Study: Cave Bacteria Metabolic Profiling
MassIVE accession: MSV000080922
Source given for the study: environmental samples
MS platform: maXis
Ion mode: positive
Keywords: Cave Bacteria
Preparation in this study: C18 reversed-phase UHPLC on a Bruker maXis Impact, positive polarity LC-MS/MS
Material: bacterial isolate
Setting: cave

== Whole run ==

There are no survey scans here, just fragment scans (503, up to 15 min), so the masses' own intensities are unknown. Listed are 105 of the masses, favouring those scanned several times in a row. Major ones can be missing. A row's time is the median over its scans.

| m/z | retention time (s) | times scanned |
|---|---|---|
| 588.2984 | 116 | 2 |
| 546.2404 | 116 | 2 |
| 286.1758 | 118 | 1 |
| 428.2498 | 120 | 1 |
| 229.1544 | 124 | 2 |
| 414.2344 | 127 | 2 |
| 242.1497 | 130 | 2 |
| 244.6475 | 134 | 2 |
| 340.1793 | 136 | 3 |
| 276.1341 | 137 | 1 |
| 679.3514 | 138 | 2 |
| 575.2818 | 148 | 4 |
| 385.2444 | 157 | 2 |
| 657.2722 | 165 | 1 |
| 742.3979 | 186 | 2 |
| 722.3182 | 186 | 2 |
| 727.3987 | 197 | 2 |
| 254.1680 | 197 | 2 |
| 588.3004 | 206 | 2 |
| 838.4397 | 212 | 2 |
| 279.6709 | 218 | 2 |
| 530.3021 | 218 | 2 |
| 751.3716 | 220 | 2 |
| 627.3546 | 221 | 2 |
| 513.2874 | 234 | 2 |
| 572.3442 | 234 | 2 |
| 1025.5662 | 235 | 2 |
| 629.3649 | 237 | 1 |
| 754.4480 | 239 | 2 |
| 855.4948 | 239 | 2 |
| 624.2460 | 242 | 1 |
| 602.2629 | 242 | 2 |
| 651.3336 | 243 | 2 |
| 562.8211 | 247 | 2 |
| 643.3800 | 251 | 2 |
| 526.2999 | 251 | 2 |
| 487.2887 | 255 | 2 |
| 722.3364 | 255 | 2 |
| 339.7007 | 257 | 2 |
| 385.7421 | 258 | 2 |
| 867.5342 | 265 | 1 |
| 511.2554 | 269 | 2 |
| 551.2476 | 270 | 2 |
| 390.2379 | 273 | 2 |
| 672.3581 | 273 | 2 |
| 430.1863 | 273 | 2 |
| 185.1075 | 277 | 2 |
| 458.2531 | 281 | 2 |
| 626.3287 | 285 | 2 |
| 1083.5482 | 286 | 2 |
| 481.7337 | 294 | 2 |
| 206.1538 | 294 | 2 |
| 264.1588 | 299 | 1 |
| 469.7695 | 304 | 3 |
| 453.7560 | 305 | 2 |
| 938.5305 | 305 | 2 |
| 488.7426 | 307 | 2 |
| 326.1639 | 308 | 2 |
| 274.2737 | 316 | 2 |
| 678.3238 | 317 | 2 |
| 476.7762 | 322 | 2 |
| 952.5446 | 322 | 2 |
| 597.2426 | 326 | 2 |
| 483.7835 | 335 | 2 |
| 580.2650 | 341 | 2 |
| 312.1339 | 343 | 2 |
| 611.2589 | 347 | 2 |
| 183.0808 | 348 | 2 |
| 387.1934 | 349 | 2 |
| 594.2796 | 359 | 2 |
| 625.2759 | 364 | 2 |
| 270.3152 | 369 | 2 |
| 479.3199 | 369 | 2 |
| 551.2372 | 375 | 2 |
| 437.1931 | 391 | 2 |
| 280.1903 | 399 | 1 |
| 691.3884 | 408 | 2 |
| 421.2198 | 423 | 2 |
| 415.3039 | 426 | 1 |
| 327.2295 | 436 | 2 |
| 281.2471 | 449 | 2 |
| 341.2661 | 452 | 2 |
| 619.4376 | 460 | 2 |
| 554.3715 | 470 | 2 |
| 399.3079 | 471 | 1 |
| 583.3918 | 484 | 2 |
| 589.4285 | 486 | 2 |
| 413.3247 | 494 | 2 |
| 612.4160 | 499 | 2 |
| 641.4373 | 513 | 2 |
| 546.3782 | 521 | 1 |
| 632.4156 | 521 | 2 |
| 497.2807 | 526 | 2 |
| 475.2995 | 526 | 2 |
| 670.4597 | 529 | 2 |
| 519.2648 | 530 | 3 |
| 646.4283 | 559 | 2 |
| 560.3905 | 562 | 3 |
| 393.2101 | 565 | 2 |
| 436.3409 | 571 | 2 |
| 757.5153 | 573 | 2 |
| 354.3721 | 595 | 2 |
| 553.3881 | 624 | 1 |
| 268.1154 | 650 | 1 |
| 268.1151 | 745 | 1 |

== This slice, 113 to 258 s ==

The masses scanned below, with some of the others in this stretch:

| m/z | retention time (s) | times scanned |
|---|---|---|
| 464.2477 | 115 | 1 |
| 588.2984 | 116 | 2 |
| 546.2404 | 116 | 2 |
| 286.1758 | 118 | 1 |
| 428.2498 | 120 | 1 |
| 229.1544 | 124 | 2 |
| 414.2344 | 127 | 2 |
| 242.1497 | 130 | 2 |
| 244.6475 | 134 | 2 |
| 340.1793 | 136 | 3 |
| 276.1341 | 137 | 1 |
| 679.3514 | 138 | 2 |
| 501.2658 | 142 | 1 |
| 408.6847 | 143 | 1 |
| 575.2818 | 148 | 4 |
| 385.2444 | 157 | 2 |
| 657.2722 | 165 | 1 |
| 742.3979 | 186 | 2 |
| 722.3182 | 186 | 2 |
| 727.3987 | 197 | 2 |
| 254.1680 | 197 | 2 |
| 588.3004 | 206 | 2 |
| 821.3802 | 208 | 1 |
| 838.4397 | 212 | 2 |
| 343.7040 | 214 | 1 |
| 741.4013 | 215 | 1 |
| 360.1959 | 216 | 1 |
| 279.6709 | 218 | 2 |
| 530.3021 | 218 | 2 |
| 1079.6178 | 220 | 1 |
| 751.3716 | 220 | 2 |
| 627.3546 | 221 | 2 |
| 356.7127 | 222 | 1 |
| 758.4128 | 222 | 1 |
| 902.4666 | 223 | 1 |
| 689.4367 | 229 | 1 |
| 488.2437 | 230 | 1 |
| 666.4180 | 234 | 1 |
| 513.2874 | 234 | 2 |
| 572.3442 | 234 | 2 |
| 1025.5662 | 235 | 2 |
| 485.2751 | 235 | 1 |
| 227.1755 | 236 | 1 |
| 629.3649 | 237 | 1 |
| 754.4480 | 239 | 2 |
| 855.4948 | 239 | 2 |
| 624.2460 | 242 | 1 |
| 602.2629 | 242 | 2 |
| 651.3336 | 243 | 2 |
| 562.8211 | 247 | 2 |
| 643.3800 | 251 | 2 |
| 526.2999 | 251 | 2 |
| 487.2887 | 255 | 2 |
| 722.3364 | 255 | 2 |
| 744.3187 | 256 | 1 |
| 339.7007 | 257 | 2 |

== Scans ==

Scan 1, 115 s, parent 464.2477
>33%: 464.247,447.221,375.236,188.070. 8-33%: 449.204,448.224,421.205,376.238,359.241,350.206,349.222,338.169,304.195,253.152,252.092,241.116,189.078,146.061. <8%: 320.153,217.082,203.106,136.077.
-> Ion formula probably C20H35N5NaO6+. Another ion of the same compound would help confirm this.
Peak formulas, by exact mass: m/z 136.077 C8H10NO+ | m/z 146.061 C9H8NO+ | m/z 421.205 C18H30N4NaO6+ loss of C2H5N | m/z 447.221 C20H32N4NaO6+ loss of NH3 | m/z 464.247 C20H35N5NaO6+ (precursor)

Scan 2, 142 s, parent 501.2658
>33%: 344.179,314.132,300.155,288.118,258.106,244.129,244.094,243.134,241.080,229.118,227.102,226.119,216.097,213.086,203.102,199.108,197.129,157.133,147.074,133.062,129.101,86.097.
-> Low-mass fragments fit 86.097 C5H12N+.

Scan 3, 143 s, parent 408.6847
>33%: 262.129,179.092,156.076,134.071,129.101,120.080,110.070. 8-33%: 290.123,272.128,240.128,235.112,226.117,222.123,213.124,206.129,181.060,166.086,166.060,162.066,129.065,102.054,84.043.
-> Low-mass fragments fit 102.054 C4H8NO2+.

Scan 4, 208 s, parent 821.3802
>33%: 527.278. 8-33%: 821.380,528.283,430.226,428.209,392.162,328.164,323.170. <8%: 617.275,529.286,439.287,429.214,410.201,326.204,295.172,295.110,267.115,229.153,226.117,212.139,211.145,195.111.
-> C37H57N8O11S+; most likely C37H56N8O11S as [M+H]+. No structure assigned.
Possible structures for C37H56N8O11S [M+H]+ (probability): CC(C)C(NC(=O)C(CO)NC(=O)C(CCC(N)=O)NC(=O)C1CCCN1C(=O)C1CCCN1C(=O)C(Cc1ccccc1)NC(=O)C(N)CCS(C)=O)C(=O)O (in silico), p=0.14 | other, p=0.86
Peak formulas, by exact mass: m/z 212.139 C10H18N3O2+ | m/z 821.380 C37H57N8O11S+ (precursor)

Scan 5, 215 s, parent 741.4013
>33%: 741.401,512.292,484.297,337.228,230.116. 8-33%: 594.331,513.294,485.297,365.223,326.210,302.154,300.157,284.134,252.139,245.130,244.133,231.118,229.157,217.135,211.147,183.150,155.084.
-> [M+H]+ of C36H52N8O9; a weak lead is CCC(C)C(NC(=O)C1CCCN1C(=O)CNC(=O)C1CCCN1C(=O)C(N)Cc1ccccc1)C(=O)N1CCCC1C(=O)NC(CC(N)=O)C(=O)O or something close to it. This scan alone may not settle the call.
Peak formulas, by exact mass: m/z 155.084 C12H11+ | m/z 183.150 C10H19N2O+ | m/z 211.147 C16H19+ | m/z 217.135 C13H17N2O+ | m/z 741.401 C36H53N8O9+ (precursor)

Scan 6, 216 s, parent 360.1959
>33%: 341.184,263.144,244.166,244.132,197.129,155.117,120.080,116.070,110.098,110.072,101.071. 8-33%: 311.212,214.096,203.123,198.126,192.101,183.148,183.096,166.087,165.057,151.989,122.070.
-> Low-mass fragments fit 116.070 C5H10NO2+, 110.098 C7H12N+, 101.071 C4H9N2O+.

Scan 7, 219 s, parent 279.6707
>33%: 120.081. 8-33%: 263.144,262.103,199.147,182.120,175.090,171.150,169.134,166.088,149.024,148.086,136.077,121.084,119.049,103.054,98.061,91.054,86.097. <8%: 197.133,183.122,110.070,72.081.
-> Low-mass fragments fit 72.081 C4H10N+.

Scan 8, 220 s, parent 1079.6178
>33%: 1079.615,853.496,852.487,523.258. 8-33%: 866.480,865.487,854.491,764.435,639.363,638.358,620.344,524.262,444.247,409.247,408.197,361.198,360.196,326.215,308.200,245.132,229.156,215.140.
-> C49H83N12O15+; most likely C49H82N12O15 as [M+H]+. No structure assigned. Class: Polypeptides. This scan alone may not settle the call.
Possible structures for C49H82N12O15 [M+H]+ (probability): CCC(C)C(NC(=O)C(N)CC(N)=O)C(=O)N1CCCC1C(=O)N1CCCC1C(=O)NC(CC(C)C)C(=O)NC(C(=O)NC(CCC(N)=O)C(=O)NC(C(=O)N1CCCC1C(=O)NC(C(=O)O)C(C)C)C(C)O)C(C)O, p=0.28 | other, p=0.72
Peak formulas, by exact mass: m/z 215.140 C10H19N2O3+ | m/z 229.156 C11H21N2O3+ | m/z 1079.615 C49H83N12O15+ (precursor)

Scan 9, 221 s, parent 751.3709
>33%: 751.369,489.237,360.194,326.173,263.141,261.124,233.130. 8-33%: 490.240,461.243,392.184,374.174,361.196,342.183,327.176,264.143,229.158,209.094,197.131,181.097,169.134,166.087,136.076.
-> [M+H]+ of C38H50N6O10; probably CC(C)C(NC(=O)C1CCCN1C(=O)C(N)Cc1ccc(O)cc1)C(=O)NC(CCC(=O)O)C(=O)N1CCCC1C(=O)NC(Cc1ccccc1)C(=O)O or a near isomer.
Peak formulas, by exact mass: m/z 136.076 C8H10NO+ | m/z 166.087 C9H12NO2+ | m/z 169.134 C9H17N2O+ | m/z 181.097 C9H13N2O2+ | m/z 209.094 C10H13N2O3+ | m/z 261.124 C14H17N2O3+ | m/z 751.369 C38H51N6O10+ (precursor)

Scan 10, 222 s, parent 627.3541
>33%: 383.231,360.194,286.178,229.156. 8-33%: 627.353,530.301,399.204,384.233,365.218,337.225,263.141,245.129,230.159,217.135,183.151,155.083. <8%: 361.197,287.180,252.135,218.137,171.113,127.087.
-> C32H47N6O7+; most likely C32H46N6O7 as [M+H]+. No structure assigned. Class: Polypeptides. This scan alone may not settle the call.
Possible structures for C32H46N6O7 [M+H]+ (probability): Isoleucine, L-prolyl-phenylalanyl-prolylglycyl-prolyl-, CCC(C)C(NC(=O)C1CCCN1C(=O)CNC(=O)C1CCCN1C(=O)C(Cc1ccccc1)NC(=O)C1CCCN1)C(=O)O, p=0.16 | CC(C)CC(NC(=O)C1CCCN1C(=O)CNC(=O)C1CCCN1C(=O)C(N)Cc1ccccc1)C(=O)N1CCCC1C(=O)O (in silico), p=0.04 | other, p=0.80
Peak formulas, by exact mass: m/z 127.087 C6H11N2O+ | m/z 155.083 C7H11N2O2+ | m/z 171.113 C8H15N2O2+ | m/z 183.151 C10H19N2O+ | m/z 217.135 C13H17N2O+ | m/z 245.129 C14H17N2O2+ | m/z 252.135 C12H18N3O3+ | m/z 399.204 C21H27N4O4+ | m/z 530.301 C27H40N5O6+ loss of C5H7NO | m/z 627.353 C32H47N6O7+ (precursor)

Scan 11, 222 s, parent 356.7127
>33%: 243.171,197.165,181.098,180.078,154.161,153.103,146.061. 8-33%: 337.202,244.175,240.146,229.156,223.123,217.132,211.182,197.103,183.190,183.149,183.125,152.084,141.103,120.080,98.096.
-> Low-mass fragments fit 154.161 C10H20N+, 98.096 C6H12N+.

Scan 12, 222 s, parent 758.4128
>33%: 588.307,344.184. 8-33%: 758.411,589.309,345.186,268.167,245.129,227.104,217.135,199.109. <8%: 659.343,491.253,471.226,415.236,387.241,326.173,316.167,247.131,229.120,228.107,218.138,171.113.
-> C37H56N7O10+; most likely C37H55N7O10 as [M+H]+. No structure assigned.
Possible structures for C37H55N7O10 [M+H]+ (probability): CC(NC(=O)C(N)C(C)C)C(=O)N1CCCC1C(=O)NC(Cc1ccccc1)C(=O)N1CCCC1C(=O)NC(CCC(=O)O)C(=O)NC(C(=O)O)C(C)C (in silico), p=0.22 | other, p=0.78
Peak formulas, by exact mass: m/z 199.109 C9H15N2O3+ | m/z 217.135 C13H17N2O+ | m/z 245.129 C14H17N2O2+ | m/z 758.411 C37H56N7O10+ (precursor)

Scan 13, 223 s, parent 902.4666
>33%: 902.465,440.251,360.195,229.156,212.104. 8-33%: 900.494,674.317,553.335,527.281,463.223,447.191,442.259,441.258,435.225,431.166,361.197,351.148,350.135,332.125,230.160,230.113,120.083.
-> Ion formula probably C42H64N9O13+.
Peak formulas, by exact mass: m/z 120.083 C8H10N+ | m/z 212.104 C9H14N3O3+ | m/z 229.156 C11H21N2O3+ | m/z 902.465 C42H64N9O13+ (precursor)

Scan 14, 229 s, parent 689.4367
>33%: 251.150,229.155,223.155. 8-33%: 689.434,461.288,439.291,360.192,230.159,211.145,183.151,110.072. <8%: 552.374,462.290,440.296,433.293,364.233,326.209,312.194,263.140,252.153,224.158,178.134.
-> [M+H]+ of C34H56N8O7; a weak lead is CC(C)CC(NC(=O)C1CCCN1C(=O)C(CC(C)C)NC(=O)C1CCCN1C(=O)C(CC(C)C)NC(=O)C(N)Cc1cnc[nH]1)C(=O)O or something close to it.
Possible structures for C34H56N8O7 [M+H]+ (probability): CC(C)CC(NC(=O)C1CCCN1C(=O)C(CC(C)C)NC(=O)C1CCCN1C(=O)C(CC(C)C)NC(=O)C(N)Cc1cnc[nH]1)C(=O)O, p=0.31 | CC(C)CC(N)C(=O)NC(Cc1cnc[nH]1)C(=O)NC(CC(C)C)C(=O)N1CCCC1C(=O)NC(CC(C)C)C(=O)N1CCCC1C(=O)O, p=0.04 | other, p=0.65
Peak formulas, by exact mass: m/z 110.072 C5H8N3+ | m/z 178.134 C10H16N3+ | m/z 183.151 C10H19N2O+ | m/z 211.145 C11H19N2O2+ | m/z 229.155 C11H21N2O3+ | m/z 689.434 C34H57N8O7+ (precursor)

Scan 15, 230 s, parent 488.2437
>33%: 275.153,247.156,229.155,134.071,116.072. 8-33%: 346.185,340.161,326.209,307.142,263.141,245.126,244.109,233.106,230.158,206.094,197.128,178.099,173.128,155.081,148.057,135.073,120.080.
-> Low-mass fragments fit 116.072 C5H10NO2+.

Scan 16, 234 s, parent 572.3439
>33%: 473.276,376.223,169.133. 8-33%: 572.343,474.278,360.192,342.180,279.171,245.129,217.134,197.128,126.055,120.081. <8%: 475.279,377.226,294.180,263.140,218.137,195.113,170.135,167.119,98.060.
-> [M+H]+ of C30H45N5O6; a weak lead is CC(C)CC(NC(=O)C(Cc1ccccc1)NC(=O)C1CCCN1C(=O)C1CCCN1C(=O)C(N)C(C)C)C(=O)O or something close to it. Class: Polypeptides.
Peak formulas, by exact mass: m/z 98.060 C5H8NO+ | m/z 120.081 C8H10N+ | m/z 126.055 C6H8NO2+ | m/z 167.119 C9H15N2O+ | m/z 169.133 C9H17N2O+ | m/z 195.113 C10H15N2O2+ | m/z 197.128 C10H17N2O2+ | m/z 217.134 C13H17N2O+ | m/z 245.129 C14H17N2O2+ | m/z 263.140 C14H19N2O3+ | m/z 279.171 C15H23N2O3+ | m/z 473.276 C25H37N4O5+ loss of C5H9NO | m/z 572.343 C30H46N5O6+ (precursor)

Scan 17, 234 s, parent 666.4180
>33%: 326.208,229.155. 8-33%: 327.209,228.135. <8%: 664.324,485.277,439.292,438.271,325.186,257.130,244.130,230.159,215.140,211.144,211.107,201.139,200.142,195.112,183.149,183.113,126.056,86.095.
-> C32H56N7O8+; most likely C32H55N7O8 as [M+H]+. No structure assigned.
Peak formulas, by exact mass: m/z 86.095 C5H12N+ | m/z 183.149 C10H19N2O+ | m/z 211.144 C11H19N2O2+ | m/z 228.135 C10H18N3O3+ | m/z 229.155 C11H21N2O3+

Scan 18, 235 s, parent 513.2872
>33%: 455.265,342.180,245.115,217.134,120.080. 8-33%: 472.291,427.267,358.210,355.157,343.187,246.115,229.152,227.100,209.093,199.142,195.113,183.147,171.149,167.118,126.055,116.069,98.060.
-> Low-mass fragments fit 116.069 C5H10NO2+.

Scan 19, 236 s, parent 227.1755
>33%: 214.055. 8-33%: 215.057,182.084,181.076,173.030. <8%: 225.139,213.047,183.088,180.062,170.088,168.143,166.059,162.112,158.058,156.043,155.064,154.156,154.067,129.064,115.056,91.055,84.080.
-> Ion formula probably C12H23N2O2+. Some main peaks are unassigned, so the spectrum may be mixed.

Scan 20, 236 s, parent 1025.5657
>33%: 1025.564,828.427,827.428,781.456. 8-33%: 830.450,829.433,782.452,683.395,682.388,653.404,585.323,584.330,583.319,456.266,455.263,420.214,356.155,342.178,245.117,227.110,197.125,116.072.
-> Low-mass fragments fit 116.072 C5H10NO2+.

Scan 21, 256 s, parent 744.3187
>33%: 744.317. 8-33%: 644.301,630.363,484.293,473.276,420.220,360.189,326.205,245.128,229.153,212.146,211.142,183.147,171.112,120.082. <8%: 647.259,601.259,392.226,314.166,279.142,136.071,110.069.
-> C37H47N5NaO10+; most likely C37H47N5O10 as [M+Na]+. No structure assigned. Another ion of the same compound would help confirm this.
Peak formulas, by exact mass: m/z 110.069 C3H9N3Na+ | m/z 120.082 C8H10N+ | m/z 136.071 C3H10N3O3+ | m/z 212.146 C15H18N+ | m/z 744.317 C37H47N5NaO10+ (precursor)

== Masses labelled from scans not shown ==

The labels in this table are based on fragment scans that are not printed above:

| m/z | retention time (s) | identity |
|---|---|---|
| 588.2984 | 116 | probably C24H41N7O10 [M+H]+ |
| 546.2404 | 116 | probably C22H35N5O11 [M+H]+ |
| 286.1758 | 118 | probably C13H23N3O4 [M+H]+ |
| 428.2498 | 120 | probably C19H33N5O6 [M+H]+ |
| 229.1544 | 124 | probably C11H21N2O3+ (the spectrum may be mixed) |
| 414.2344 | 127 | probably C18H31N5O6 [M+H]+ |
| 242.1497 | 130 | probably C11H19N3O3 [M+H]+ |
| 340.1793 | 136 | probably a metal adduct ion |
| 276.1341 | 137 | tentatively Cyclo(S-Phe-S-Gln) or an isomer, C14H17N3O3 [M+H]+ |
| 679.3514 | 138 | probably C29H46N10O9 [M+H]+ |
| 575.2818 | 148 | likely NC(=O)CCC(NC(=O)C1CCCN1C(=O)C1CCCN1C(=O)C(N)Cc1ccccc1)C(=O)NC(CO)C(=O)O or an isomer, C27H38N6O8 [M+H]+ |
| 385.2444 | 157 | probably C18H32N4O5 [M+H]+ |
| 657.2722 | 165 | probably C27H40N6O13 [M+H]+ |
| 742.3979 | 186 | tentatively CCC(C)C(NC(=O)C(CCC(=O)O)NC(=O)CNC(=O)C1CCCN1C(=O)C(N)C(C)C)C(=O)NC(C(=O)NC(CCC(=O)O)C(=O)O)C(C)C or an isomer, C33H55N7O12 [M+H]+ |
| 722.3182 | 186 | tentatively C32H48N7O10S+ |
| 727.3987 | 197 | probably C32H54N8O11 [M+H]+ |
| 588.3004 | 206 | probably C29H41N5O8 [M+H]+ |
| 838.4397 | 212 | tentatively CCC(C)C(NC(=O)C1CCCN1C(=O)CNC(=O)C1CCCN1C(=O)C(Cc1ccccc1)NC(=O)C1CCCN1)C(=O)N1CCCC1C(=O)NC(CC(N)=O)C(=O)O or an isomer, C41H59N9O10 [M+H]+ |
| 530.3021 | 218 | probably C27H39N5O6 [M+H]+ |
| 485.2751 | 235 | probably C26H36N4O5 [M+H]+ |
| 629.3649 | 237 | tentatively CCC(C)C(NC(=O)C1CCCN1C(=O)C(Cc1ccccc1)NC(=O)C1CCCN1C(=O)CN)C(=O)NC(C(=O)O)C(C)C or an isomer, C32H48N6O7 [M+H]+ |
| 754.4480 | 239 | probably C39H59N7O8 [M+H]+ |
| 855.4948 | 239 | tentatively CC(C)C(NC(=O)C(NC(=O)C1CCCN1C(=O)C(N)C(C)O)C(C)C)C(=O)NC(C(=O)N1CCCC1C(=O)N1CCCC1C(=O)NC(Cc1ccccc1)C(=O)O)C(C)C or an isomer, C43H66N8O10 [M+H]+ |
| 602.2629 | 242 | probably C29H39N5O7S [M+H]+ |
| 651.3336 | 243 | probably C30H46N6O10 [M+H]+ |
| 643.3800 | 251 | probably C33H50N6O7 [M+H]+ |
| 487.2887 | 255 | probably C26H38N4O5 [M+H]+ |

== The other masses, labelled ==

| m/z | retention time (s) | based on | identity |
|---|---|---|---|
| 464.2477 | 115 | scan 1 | tentatively C20H35N5NaO6+ |
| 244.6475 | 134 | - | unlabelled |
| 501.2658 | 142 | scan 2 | unlabelled |
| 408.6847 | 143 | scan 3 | unlabelled |
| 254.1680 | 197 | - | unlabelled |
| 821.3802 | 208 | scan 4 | probably C37H56N8O11S [M+H]+ |
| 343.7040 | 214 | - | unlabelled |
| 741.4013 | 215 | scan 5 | tentatively CCC(C)C(NC(=O)C1CCCN1C(=O)CNC(=O)C1CCCN1C(=O)C(N)Cc1ccccc1)C(=O)N1CCCC1C(=O)NC(CC(N)=O)C(=O)O or an isomer, C36H52N8O9 [M+H]+ |
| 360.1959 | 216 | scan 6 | unlabelled |
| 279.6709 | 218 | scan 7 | unlabelled |
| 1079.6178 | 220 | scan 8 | probably C49H82N12O15 [M+H]+ |
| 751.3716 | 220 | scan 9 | likely CC(C)C(NC(=O)C1CCCN1C(=O)C(N)Cc1ccc(O)cc1)C(=O)NC(CCC(=O)O)C(=O)N1CCCC1C(=O)NC(Cc1ccccc1)C(=O)O or an isomer, C38H50N6O10 [M+H]+ |
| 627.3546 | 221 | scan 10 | probably C32H46N6O7 [M+H]+ |
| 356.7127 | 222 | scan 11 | unlabelled |
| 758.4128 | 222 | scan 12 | probably C37H55N7O10 [M+H]+ |
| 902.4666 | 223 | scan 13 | tentatively C42H64N9O13+ |
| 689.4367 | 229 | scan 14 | tentatively CC(C)CC(NC(=O)C1CCCN1C(=O)C(CC(C)C)NC(=O)C1CCCN1C(=O)C(CC(C)C)NC(=O)C(N)Cc1cnc[nH]1)C(=O)O or an isomer, C34H56N8O7 [M+H]+ |
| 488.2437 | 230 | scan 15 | unlabelled |
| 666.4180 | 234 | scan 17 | probably C32H55N7O8 [M+H]+ |
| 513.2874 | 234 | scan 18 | unlabelled |
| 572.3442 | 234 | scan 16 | tentatively CC(C)CC(NC(=O)C(Cc1ccccc1)NC(=O)C1CCCN1C(=O)C1CCCN1C(=O)C(N)C(C)C)C(=O)O or an isomer, C30H45N5O6 [M+H]+ |
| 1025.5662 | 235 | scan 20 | unlabelled |
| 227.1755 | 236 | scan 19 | tentatively C12H23N2O2+ (the spectrum may be mixed) |
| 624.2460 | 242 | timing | probably [M+Na]+ of the molecule that gives 602.2629 (C29H39N5O7S) |
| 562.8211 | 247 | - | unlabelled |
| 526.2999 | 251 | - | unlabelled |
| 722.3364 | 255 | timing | probably [M+H]+ of the molecule that gives 744.3187 (C37H47N5O10) |
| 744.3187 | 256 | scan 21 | probably C37H47N5O10 [M+Na]+ |
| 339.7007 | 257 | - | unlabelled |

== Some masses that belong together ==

- At 242 s, 2 masses probably come from one molecule, C29H39N5O7S: 602.2629 [M+H]+ and 624.2460 [M+Na]+.
- At 256 s, 2 masses probably come from one molecule, C37H47N5O10: 744.3187 [M+Na]+ and 722.3364 [M+H]+.